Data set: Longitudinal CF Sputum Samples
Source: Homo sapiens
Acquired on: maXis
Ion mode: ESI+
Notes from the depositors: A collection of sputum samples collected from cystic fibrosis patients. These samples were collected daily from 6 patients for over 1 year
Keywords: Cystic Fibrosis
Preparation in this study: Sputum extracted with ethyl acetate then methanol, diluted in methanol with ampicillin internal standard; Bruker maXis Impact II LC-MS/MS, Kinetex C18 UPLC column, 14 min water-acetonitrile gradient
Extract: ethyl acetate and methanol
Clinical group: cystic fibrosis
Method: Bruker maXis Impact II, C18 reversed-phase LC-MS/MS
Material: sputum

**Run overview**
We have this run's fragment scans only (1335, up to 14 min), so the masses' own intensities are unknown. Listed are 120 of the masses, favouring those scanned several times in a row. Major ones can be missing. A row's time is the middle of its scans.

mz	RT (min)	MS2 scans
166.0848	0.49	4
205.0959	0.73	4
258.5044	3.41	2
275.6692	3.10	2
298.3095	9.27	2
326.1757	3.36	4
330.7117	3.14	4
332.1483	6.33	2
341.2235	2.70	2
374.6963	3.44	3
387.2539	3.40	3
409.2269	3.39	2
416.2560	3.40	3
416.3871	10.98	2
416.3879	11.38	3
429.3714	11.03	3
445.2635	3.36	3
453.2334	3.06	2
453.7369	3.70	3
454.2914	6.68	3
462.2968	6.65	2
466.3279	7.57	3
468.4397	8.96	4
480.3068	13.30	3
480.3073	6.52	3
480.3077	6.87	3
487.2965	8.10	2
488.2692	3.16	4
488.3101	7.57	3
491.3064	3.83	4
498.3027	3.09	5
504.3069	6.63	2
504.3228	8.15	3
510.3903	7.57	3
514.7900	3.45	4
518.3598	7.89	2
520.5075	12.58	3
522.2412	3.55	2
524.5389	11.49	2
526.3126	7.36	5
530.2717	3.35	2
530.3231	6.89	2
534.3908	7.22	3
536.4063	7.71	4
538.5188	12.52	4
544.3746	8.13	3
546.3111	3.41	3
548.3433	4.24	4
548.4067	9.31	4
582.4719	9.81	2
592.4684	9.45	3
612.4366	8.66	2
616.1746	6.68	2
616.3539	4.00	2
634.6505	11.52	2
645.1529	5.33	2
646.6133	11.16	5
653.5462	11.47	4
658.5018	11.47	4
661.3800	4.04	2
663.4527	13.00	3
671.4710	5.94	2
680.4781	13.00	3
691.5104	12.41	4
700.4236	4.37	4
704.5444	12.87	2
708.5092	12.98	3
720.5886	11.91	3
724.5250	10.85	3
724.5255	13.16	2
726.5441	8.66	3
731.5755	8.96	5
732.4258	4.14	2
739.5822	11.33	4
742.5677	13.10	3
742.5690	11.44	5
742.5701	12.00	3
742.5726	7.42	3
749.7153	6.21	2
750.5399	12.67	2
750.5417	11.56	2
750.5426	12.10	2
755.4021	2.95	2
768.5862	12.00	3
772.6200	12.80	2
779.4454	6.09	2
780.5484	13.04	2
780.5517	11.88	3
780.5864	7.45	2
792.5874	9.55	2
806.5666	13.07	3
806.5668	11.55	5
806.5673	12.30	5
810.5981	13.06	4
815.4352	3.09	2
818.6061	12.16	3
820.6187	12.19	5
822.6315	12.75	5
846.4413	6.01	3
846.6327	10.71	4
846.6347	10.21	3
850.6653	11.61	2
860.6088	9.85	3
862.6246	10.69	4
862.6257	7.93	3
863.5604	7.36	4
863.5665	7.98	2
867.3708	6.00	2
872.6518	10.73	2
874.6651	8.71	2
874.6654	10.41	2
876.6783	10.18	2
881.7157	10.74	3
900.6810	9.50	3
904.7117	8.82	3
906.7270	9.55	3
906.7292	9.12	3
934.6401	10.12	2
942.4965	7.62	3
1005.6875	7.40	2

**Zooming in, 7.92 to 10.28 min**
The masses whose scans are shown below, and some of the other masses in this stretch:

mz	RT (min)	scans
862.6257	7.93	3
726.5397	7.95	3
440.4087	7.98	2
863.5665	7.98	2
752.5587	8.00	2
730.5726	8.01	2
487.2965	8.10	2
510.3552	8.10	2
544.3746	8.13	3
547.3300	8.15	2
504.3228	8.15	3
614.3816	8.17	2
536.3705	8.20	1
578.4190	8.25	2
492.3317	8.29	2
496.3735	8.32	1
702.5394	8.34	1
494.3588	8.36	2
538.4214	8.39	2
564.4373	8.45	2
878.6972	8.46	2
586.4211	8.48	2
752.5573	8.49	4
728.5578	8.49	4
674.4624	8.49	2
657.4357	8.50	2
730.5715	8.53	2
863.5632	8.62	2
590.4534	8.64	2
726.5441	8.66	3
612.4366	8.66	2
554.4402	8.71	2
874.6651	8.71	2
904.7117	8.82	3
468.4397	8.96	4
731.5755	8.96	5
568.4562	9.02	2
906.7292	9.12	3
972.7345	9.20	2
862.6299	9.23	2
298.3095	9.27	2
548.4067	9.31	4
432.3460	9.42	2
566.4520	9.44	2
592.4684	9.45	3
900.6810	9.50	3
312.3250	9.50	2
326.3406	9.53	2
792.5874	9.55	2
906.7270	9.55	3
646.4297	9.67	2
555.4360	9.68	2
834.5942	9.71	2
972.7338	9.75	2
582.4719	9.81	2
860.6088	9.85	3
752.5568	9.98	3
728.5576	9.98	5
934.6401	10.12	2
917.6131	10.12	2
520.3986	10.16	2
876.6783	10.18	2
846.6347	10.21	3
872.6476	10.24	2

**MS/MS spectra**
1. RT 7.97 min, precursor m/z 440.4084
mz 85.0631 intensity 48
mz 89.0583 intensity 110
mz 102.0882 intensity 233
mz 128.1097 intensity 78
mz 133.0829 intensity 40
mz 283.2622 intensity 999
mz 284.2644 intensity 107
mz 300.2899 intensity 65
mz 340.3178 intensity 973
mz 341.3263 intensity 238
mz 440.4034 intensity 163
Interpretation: Ion C27H54NO3+, likely [M+H]+ of C27H53NO3; structure open. Class: Fatty Acyls.
Candidates for C27H53NO3 [M+H]+, with the chance of each:
CCCCCCCCCCCCCCCC(=O)OCCN1C(C)(C)CC(O)CC1(C)C (in silico): 21%
something else: 79%
Assigned peaks:
440.4034 = precursor
340.3178 = C21H42NO2+
283.2622 = C18H35O2+
85.0631 = C5H9O+

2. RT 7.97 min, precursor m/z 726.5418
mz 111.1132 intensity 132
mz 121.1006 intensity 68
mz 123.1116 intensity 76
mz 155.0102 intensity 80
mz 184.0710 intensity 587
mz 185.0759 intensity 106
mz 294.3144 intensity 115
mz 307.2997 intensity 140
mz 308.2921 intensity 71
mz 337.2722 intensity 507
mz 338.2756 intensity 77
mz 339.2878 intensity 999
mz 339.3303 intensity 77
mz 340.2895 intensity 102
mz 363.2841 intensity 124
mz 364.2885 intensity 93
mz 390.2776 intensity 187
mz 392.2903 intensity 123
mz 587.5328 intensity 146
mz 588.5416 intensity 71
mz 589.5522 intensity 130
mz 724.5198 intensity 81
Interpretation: The ion is C41H77NO7P+. Class: Glycerophospholipids.
Assigned peaks:
589.5522 = C39H73O3+
587.5328 = C39H71O3+
390.2776 = C27H36NO+
363.2841 = C23H39O3+
339.2878 = C21H39O3+
337.2722 = C21H37O3+
308.2921 = C20H38NO+
294.3144 = C20H40N+
184.0710 = C5H15NO4P+
121.1006 = C9H13+

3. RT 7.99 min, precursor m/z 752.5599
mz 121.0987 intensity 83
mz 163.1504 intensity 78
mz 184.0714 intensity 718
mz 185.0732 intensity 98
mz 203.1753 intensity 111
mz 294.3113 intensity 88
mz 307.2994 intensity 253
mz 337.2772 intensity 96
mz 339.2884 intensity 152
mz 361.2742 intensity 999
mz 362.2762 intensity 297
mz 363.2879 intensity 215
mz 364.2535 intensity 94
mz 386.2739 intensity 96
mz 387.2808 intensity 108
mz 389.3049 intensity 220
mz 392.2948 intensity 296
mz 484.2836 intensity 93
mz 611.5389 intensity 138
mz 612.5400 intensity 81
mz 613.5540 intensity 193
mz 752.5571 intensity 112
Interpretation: The ion is C43H79NO7P+. Class: Glycerophospholipids.
Assigned peaks:
752.5571 = precursor
613.5540 = C41H73O3+
612.5400 = C37H75NO3P+
389.3049 = C28H39N+•
363.2879 = C23H39O3+
361.2742 = C26H35N+•
294.3113 = C20H40N+
184.0714 = C5H15NO4P+

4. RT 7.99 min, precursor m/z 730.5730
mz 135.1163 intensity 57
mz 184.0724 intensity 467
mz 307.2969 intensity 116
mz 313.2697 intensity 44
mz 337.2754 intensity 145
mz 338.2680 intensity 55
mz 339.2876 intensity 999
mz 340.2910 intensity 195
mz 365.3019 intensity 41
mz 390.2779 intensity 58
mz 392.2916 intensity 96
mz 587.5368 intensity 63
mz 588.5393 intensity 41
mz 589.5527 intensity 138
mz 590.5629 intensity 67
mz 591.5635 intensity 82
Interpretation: The ion is C41H81NO7P+. Class: Glycerophospholipids.
Assigned peaks:
591.5635 = C39H75O3+
589.5527 = C39H73O3+
588.5393 = C35H75NO3P+
587.5368 = C39H71O3+
390.2779 = C27H36NO+
365.3019 = C23H41O3+
339.2876 = C21H39O3+
338.2680 = C20H36NO3+
337.2754 = C24H35N+•
313.2697 = C19H37O3+
307.2969 = C21H39O+
184.0724 = C5H15NO4P+
135.1163 = C10H15+

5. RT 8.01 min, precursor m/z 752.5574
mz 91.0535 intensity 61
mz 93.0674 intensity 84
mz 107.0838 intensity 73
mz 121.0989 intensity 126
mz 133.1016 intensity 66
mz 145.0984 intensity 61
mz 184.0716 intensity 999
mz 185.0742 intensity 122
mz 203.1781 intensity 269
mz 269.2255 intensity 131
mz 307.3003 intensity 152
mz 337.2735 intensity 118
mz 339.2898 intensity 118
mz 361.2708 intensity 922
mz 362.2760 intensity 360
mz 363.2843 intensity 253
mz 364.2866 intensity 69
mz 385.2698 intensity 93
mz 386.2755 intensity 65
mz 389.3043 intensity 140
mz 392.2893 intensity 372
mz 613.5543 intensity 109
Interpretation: The ion is C43H79NO7P+. Class: Glycerophospholipids.
Assigned peaks:
613.5543 = C41H73O3+
386.2755 = C21H41NO3P+
363.2843 = C23H39O3+
361.2708 = C23H37O3+
339.2898 = C24H37N+•
337.2735 = C24H35N+•
269.2255 = C20H29+
203.1781 = C15H23+
184.0716 = C5H15NO4P+
121.0989 = C9H13+
107.0838 = C8H11+
91.0535 = C7H7+

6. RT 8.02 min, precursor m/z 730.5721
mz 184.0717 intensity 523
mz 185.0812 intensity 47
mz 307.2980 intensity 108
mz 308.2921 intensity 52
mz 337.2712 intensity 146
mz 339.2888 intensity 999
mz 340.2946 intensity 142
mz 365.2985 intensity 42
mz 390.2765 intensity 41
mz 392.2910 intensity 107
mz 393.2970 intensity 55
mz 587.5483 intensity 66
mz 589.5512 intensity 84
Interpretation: The ion is C41H81NO7P+. Class: Glycerophospholipids.
Assigned peaks:
589.5512 = C39H73O3+
587.5483 = C36H76O3P+
393.2970 = C24H41O4+
390.2765 = C27H36NO+
337.2712 = C21H37O3+
308.2921 = C20H38NO+
307.2980 = C21H39O+
184.0717 = C5H15NO4P+

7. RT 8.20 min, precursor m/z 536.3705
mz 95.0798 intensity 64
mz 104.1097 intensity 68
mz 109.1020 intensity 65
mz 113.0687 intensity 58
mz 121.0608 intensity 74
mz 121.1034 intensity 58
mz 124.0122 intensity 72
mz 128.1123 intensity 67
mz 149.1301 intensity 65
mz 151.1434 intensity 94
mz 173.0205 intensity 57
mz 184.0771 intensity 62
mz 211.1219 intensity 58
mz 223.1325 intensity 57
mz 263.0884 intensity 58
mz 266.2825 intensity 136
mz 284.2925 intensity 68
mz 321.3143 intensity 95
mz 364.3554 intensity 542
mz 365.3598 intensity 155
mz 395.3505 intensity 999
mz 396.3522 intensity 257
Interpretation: The ion is C27H55NO7P+. Class: Glycerophospholipids.
Assigned peaks:
395.3505 = C25H47O3+
364.3554 = C24H46NO+
321.3143 = C22H41O+
284.2925 = C18H38NO+
266.2825 = C18H36N+
149.1301 = C11H17+

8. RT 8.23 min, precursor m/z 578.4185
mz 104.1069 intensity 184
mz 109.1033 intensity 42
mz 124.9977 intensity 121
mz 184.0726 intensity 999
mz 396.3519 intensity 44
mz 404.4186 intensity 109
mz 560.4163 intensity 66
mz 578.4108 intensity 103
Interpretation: Fragments are those of a lysophosphatidylcholine. Mass fits LPC 22:1, C30H60NO7P, as [M+H]+.
Assigned peaks:
578.4108 = precursor
404.4186 = C28H54N+
184.0726 = C5H15NO4P+
124.9977 = C2H6O4P+
104.1069 = C5H14NO+

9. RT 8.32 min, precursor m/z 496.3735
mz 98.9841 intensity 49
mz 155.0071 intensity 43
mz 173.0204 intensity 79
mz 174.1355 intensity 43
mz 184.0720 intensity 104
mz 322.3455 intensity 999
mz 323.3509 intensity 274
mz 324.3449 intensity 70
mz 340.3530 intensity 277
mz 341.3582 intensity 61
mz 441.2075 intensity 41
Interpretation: Ion C25H55NO6P+, likely [M+H]+ of C25H54NO6P; structure open. Class: Glycerophospholipids.
Assigned peaks:
340.3530 = C22H46NO+
322.3455 = C22H44N+
184.0720 = C5H15NO4P+
173.0204 = C3H10O6P+
98.9841 = H4O4P+

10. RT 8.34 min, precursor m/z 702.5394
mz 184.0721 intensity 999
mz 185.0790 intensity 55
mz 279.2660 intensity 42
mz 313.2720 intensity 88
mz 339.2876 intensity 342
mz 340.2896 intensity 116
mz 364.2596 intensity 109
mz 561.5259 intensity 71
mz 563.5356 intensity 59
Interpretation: The ion is C39H77NO7P+. Class: Glycerophospholipids.
Assigned peaks:
563.5356 = C37H71O3+
339.2876 = C21H39O3+
313.2720 = C19H37O3+
279.2660 = C19H35O+
185.0790 = C9H13O4+
184.0721 = C5H15NO4P+

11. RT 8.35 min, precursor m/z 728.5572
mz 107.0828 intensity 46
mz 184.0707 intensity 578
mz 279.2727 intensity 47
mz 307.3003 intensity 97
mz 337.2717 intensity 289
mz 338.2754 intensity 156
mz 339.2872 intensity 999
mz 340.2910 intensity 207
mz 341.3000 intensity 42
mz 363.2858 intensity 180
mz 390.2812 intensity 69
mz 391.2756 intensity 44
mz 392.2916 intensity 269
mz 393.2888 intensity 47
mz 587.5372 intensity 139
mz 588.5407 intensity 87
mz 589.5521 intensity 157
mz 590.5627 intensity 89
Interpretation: The ion is C41H79NO7P+. Class: Glycerophospholipids.
Assigned peaks:
589.5521 = C39H73O3+
588.5407 = C35H75NO3P+
587.5372 = C39H71O3+
363.2858 = C23H39O3+
341.3000 = C21H41O3+
339.2872 = C21H39O3+
337.2717 = C21H37O3+
184.0707 = C5H15NO4P+

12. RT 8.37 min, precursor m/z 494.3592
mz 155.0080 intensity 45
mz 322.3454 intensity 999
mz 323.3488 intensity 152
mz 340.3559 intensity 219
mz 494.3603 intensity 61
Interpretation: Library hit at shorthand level: LPE O-20:1 | C25H52NO6P | [M+H]+. Belongs to ether lysophosphatidylethanolamine.
Assigned peaks:
494.3603 = precursor
340.3559 = C22H46NO+
322.3454 = C22H44N+
155.0080 = C3H8O5P+

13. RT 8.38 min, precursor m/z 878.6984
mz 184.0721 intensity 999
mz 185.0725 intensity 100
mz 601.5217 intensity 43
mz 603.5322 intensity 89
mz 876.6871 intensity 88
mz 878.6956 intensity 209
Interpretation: [M+H]+ of PC O-44:5, C52H96NO7P (rule-based lipid annotation).
Assigned peaks:
878.6956 = precursor
603.5322 = C39H71O4+
184.0721 = C5H15NO4P+

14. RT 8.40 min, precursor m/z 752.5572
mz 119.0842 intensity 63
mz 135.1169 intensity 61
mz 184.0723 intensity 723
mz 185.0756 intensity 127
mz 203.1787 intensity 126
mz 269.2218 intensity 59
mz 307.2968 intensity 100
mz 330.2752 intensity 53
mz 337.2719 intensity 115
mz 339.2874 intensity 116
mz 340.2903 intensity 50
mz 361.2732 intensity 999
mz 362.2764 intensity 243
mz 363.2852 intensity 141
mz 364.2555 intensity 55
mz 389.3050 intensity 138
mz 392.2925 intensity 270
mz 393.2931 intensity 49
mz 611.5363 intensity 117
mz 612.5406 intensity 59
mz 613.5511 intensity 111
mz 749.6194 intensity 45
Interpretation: The ion is C43H79NO7P+. Class: Glycerophospholipids.
Assigned peaks:
613.5511 = C41H73O3+
612.5406 = C37H75NO3P+
611.5363 = C41H71O3+
392.2925 = C27H38NO+
389.3050 = C28H39N+•
364.2555 = C18H39NO4P+
363.2852 = C23H39O3+
339.2874 = C21H39O3+
337.2719 = C21H37O3+
330.2752 = C22H36NO+
307.2968 = C21H39O+
203.1787 = C15H23+
184.0723 = C5H15NO4P+
119.0842 = C9H11+

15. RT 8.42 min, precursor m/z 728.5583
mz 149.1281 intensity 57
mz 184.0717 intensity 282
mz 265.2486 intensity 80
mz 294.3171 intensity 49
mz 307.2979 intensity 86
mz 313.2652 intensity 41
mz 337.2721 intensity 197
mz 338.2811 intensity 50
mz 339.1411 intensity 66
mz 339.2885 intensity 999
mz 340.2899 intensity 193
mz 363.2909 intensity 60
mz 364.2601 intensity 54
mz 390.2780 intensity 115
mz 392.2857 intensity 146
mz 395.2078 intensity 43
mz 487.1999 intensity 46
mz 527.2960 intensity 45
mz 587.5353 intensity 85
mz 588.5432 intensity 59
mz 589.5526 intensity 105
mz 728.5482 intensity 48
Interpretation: The ion is C41H79NO7P+. Class: Glycerophospholipids.
Assigned peaks:
728.5482 = precursor
589.5526 = C39H73O3+
588.5432 = C35H75NO3P+
587.5353 = C39H71O3+
392.2857 = C24H40O4+•
390.2780 = C27H36NO+
337.2721 = C21H37O3+
307.2979 = C21H39O+
265.2486 = C18H33O+
184.0717 = C5H15NO4P+

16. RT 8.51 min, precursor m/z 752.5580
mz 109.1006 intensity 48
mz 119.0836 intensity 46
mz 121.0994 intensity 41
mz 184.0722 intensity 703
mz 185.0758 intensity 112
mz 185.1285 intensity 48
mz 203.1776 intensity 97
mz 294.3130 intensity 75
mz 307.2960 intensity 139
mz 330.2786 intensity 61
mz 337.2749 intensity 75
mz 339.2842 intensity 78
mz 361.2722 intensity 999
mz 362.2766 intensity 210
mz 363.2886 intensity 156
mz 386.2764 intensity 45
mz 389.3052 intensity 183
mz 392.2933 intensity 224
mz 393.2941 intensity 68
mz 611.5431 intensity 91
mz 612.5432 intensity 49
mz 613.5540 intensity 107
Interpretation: The ion is C41H80NNaO7P+. Class: Glycerophospholipids. Another ion of the same compound would help confirm this.
Assigned peaks:
392.2933 = C27H38NO+
389.3052 = C28H39N+•
361.2722 = C23H37O3+
294.3130 = C20H40N+
203.1776 = C15H23+
121.0994 = C9H13+
119.0836 = C9H11+
109.1006 = C8H13+

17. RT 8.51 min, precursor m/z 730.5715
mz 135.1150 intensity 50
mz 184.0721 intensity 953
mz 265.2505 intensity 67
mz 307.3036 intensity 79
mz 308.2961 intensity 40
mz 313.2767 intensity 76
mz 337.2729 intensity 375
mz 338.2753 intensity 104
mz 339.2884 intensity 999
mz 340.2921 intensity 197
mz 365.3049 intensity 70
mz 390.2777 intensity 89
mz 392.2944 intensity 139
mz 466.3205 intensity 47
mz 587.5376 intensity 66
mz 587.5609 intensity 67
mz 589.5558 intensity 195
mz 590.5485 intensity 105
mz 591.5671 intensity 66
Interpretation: The ion is C41H81NO7P+. Class: Glycerophospholipids.
Assigned peaks:
591.5671 = C39H75O3+
587.5376 = C39H71O3+
390.2777 = C27H36NO+
265.2505 = C18H33O+
184.0721 = C5H15NO4P+
135.1150 = C10H15+

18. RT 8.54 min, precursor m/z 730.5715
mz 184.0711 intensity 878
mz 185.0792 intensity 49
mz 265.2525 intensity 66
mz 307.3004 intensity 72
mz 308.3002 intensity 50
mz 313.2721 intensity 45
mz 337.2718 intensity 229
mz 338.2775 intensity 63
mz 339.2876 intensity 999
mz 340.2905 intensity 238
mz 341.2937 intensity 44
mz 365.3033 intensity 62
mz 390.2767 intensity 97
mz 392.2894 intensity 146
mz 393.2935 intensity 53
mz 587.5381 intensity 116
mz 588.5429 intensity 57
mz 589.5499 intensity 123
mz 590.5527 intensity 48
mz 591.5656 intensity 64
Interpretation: The ion is C41H81NO7P+. Class: Glycerophospholipids.
Assigned peaks:
591.5656 = C39H75O3+
589.5499 = C39H73O3+
587.5381 = C39H71O3+
390.2767 = C27H36NO+
365.3033 = C23H41O3+
339.2876 = C21H39O3+
337.2718 = C21H37O3+
313.2721 = C19H37O3+
185.0792 = C9H13O4+
184.0711 = C5H15NO4P+

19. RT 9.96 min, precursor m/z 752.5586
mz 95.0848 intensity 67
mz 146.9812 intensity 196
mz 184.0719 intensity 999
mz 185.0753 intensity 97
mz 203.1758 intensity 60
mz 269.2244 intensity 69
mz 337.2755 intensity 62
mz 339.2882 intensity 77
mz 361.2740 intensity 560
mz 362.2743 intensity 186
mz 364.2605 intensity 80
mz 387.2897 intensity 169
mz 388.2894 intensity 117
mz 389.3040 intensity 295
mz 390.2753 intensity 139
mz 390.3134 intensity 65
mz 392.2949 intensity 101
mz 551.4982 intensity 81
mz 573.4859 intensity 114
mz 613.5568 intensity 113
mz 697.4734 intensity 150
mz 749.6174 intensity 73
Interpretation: The ion is C43H79NO7P+. Class: Glycerophospholipids.
Assigned peaks:
551.4982 = C35H67O4+
390.3134 = C28H40N+
387.2897 = C28H37N+•
364.2605 = C25H34NO+
361.2740 = C26H35N+•
339.2882 = C21H39O3+
269.2244 = C20H29+
184.0719 = C5H15NO4P+
95.0848 = C7H11+

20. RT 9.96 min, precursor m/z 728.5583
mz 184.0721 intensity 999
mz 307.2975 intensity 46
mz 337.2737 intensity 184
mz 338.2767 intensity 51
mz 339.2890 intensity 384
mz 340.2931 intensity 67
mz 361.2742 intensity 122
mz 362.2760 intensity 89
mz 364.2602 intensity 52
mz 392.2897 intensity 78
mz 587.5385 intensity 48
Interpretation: The ion is C41H79NO7P+. Class: Glycerophospholipids.
Assigned peaks:
587.5385 = C39H71O3+
362.2760 = C19H41NO3P+
361.2742 = C26H35N+•
339.2890 = C24H37N+•
337.2737 = C24H35N+•
307.2975 = C21H39O+
184.0721 = C5H15NO4P+

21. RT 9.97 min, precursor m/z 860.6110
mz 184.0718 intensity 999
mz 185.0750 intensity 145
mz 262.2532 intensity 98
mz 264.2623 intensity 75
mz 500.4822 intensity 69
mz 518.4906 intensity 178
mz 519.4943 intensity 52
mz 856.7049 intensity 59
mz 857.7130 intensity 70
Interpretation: Lipid: PC 42:7 (C50H86NO8P, [M+H]+).
Assigned peaks:
518.4906 = C34H64NO2+
184.0718 = C5H15NO4P+

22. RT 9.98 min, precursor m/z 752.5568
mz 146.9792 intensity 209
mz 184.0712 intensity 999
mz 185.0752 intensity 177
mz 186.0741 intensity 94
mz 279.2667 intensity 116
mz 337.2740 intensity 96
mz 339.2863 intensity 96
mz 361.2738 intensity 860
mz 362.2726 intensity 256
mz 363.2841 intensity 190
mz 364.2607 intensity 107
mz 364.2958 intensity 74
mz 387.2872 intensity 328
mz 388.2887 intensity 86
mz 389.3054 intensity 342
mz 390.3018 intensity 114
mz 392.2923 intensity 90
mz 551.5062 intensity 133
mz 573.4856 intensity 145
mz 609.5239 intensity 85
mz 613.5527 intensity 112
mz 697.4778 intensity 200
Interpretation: The ion is C43H79NO7P+. Class: Glycerophospholipids.
Assigned peaks:
613.5527 = C41H73O3+
392.2923 = C27H38NO+
389.3054 = C28H39N+•
387.2872 = C25H39O3+
364.2607 = C25H34NO+
363.2841 = C23H39O3+
361.2738 = C26H35N+•
339.2863 = C21H39O3+
279.2667 = C19H35O+
184.0712 = C5H15NO4P+

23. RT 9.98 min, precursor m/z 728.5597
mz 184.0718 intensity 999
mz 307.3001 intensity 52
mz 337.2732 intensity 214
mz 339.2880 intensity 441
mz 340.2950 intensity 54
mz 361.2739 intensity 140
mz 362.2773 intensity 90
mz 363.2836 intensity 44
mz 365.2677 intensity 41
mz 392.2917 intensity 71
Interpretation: The ion is C41H79NO7P+. Class: Glycerophospholipids.
Assigned peaks:
362.2773 = C19H41NO3P+
361.2739 = C26H35N+•
340.2950 = C24H38N+
339.2880 = C21H39O3+
184.0718 = C5H15NO4P+

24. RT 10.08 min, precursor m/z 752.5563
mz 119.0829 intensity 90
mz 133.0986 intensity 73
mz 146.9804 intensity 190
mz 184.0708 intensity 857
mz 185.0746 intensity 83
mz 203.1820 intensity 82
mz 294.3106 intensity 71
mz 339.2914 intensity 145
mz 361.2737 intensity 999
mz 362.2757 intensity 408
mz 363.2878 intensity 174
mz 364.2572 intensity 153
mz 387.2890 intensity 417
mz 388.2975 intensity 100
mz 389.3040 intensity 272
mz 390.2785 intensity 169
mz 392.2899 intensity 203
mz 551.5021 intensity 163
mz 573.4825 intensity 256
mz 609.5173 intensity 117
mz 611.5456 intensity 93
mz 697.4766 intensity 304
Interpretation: The ion is C43H79NO7P+. Class: Glycerophospholipids.
Assigned peaks:
611.5456 = C38H76O3P+
573.4825 = C37H65O4+
388.2975 = C28H38N+
364.2572 = C18H39NO4P+
363.2878 = C23H39O3+
361.2737 = C26H35N+•
339.2914 = C24H37N+•
294.3106 = C20H40N+
184.0708 = C5H15NO4P+

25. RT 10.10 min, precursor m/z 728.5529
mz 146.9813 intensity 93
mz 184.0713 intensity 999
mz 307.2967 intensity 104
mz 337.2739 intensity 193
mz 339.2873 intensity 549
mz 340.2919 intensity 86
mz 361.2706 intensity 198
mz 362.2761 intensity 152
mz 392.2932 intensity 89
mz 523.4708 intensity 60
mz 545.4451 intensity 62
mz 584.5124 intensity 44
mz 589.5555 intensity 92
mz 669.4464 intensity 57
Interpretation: The ion is C41H79NO7P+. Class: Glycerophospholipids.
Assigned peaks:
584.5124 = C35H71NO3P+
523.4708 = C33H63O4+
392.2932 = C27H38NO+
362.2761 = C19H41NO3P+
361.2706 = C23H37O3+
339.2873 = C21H39O3+
337.2739 = C24H35N+•
307.2967 = C21H39O+
184.0713 = C5H15NO4P+

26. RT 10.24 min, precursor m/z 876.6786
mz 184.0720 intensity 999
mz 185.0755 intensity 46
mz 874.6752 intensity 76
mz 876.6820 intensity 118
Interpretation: Lipid: PC O-44:6 (C52H94NO7P, [M+H]+).
Assigned peaks:
876.6820 = precursor
184.0720 = C5H15NO4P+

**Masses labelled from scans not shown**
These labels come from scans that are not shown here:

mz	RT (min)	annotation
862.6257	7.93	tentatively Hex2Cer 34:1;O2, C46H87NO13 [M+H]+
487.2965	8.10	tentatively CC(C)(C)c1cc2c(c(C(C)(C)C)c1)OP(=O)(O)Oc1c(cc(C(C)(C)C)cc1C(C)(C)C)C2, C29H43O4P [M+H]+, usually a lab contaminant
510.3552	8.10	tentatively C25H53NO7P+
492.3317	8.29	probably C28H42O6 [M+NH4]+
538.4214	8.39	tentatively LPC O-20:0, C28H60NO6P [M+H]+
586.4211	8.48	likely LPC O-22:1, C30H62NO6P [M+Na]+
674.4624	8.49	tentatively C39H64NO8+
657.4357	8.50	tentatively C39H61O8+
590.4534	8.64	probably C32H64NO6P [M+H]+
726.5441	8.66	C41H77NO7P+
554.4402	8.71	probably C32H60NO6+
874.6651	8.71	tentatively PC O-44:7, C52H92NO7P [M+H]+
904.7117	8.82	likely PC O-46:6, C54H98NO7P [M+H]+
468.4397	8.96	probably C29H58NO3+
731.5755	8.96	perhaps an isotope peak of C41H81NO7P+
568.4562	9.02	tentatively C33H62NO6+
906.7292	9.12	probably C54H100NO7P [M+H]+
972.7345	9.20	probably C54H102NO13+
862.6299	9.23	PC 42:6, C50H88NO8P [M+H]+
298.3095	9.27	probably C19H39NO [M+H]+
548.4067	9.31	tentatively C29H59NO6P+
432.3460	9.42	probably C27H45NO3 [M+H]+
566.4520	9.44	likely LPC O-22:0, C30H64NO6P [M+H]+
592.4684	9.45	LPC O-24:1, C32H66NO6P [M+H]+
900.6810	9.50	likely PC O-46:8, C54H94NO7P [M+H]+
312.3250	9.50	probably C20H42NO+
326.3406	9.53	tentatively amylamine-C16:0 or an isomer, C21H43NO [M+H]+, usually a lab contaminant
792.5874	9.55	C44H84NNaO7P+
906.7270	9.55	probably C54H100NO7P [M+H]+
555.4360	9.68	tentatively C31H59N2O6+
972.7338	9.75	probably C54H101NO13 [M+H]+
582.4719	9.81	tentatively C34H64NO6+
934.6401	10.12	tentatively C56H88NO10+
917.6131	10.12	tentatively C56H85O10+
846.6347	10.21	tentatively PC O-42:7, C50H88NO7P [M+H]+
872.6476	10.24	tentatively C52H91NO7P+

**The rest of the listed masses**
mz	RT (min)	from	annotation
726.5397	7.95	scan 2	C41H77NO7P+
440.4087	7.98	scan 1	probably C27H53NO3 [M+H]+
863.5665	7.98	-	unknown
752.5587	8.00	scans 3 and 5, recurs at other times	C43H79NO7P+ (perhaps background, or a peak's tail)
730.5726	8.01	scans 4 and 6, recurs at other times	C41H81NO7P+ (perhaps background, or a peak's tail)
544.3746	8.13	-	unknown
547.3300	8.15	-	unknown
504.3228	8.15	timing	probably [M+NH4]+ of the molecule that gives 487.2965 (C29H43O4P), usually a lab contaminant
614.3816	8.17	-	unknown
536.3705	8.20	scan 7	C27H55NO7P+
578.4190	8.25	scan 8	LPC 22:1, C30H60NO7P [M+H]+
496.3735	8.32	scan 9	probably C25H54NO6P [M+H]+
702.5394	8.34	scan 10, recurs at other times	C39H77NO7P+ (perhaps background, or a peak's tail)
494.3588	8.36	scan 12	putatively LPE O-20:1, C25H52NO6P [M+H]+
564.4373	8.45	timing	probably [M+H]+ of the molecule that gives 586.4211 (likely LPC O-22:1)
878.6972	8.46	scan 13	PC O-44:5, C52H96NO7P [M+H]+
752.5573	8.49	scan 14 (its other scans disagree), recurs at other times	C43H79NO7P+ (perhaps background, or a peak's tail)
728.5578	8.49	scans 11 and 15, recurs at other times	C41H79NO7P+ (perhaps background, or a peak's tail)
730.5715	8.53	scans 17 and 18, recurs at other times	C41H81NO7P+ (perhaps background, or a peak's tail)
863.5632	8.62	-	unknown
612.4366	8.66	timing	probably [M+Na]+ of the molecule that gives 590.4534 (C32H64NO6P)
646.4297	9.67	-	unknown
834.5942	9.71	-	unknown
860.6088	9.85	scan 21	PC 42:7, C50H86NO8P [M+H]+
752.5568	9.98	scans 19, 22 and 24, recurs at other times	C43H79NO7P+ (perhaps background, or a peak's tail)
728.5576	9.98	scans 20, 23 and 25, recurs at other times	C41H79NO7P+ (perhaps background, or a peak's tail)
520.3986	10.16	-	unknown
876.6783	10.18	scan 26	PC O-44:6, C52H94NO7P [M+H]+

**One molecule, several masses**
- At 8.10 min, 2 masses probably come from one molecule, tentatively CC(C)(C)c1cc2c(c(C(C)(C)C)c1)OP(=O)(O)Oc1c(cc(C(C)(C)C)cc1C(C)(C)C)C2 (C29H43O4P), usually a lab contaminant: 487.2965 [M+H]+ and 504.3228 [M+NH4]+.
- At 8.48 min, 2 masses probably come from one molecule, likely LPC O-22:1 (C30H62NO6P): 586.4211 [M+Na]+ and 564.4373 [M+H]+.
- At 8.64 min, 2 masses probably come from one molecule, C32H64NO6P: 590.4534 [M+H]+ and 612.4366 [M+Na]+.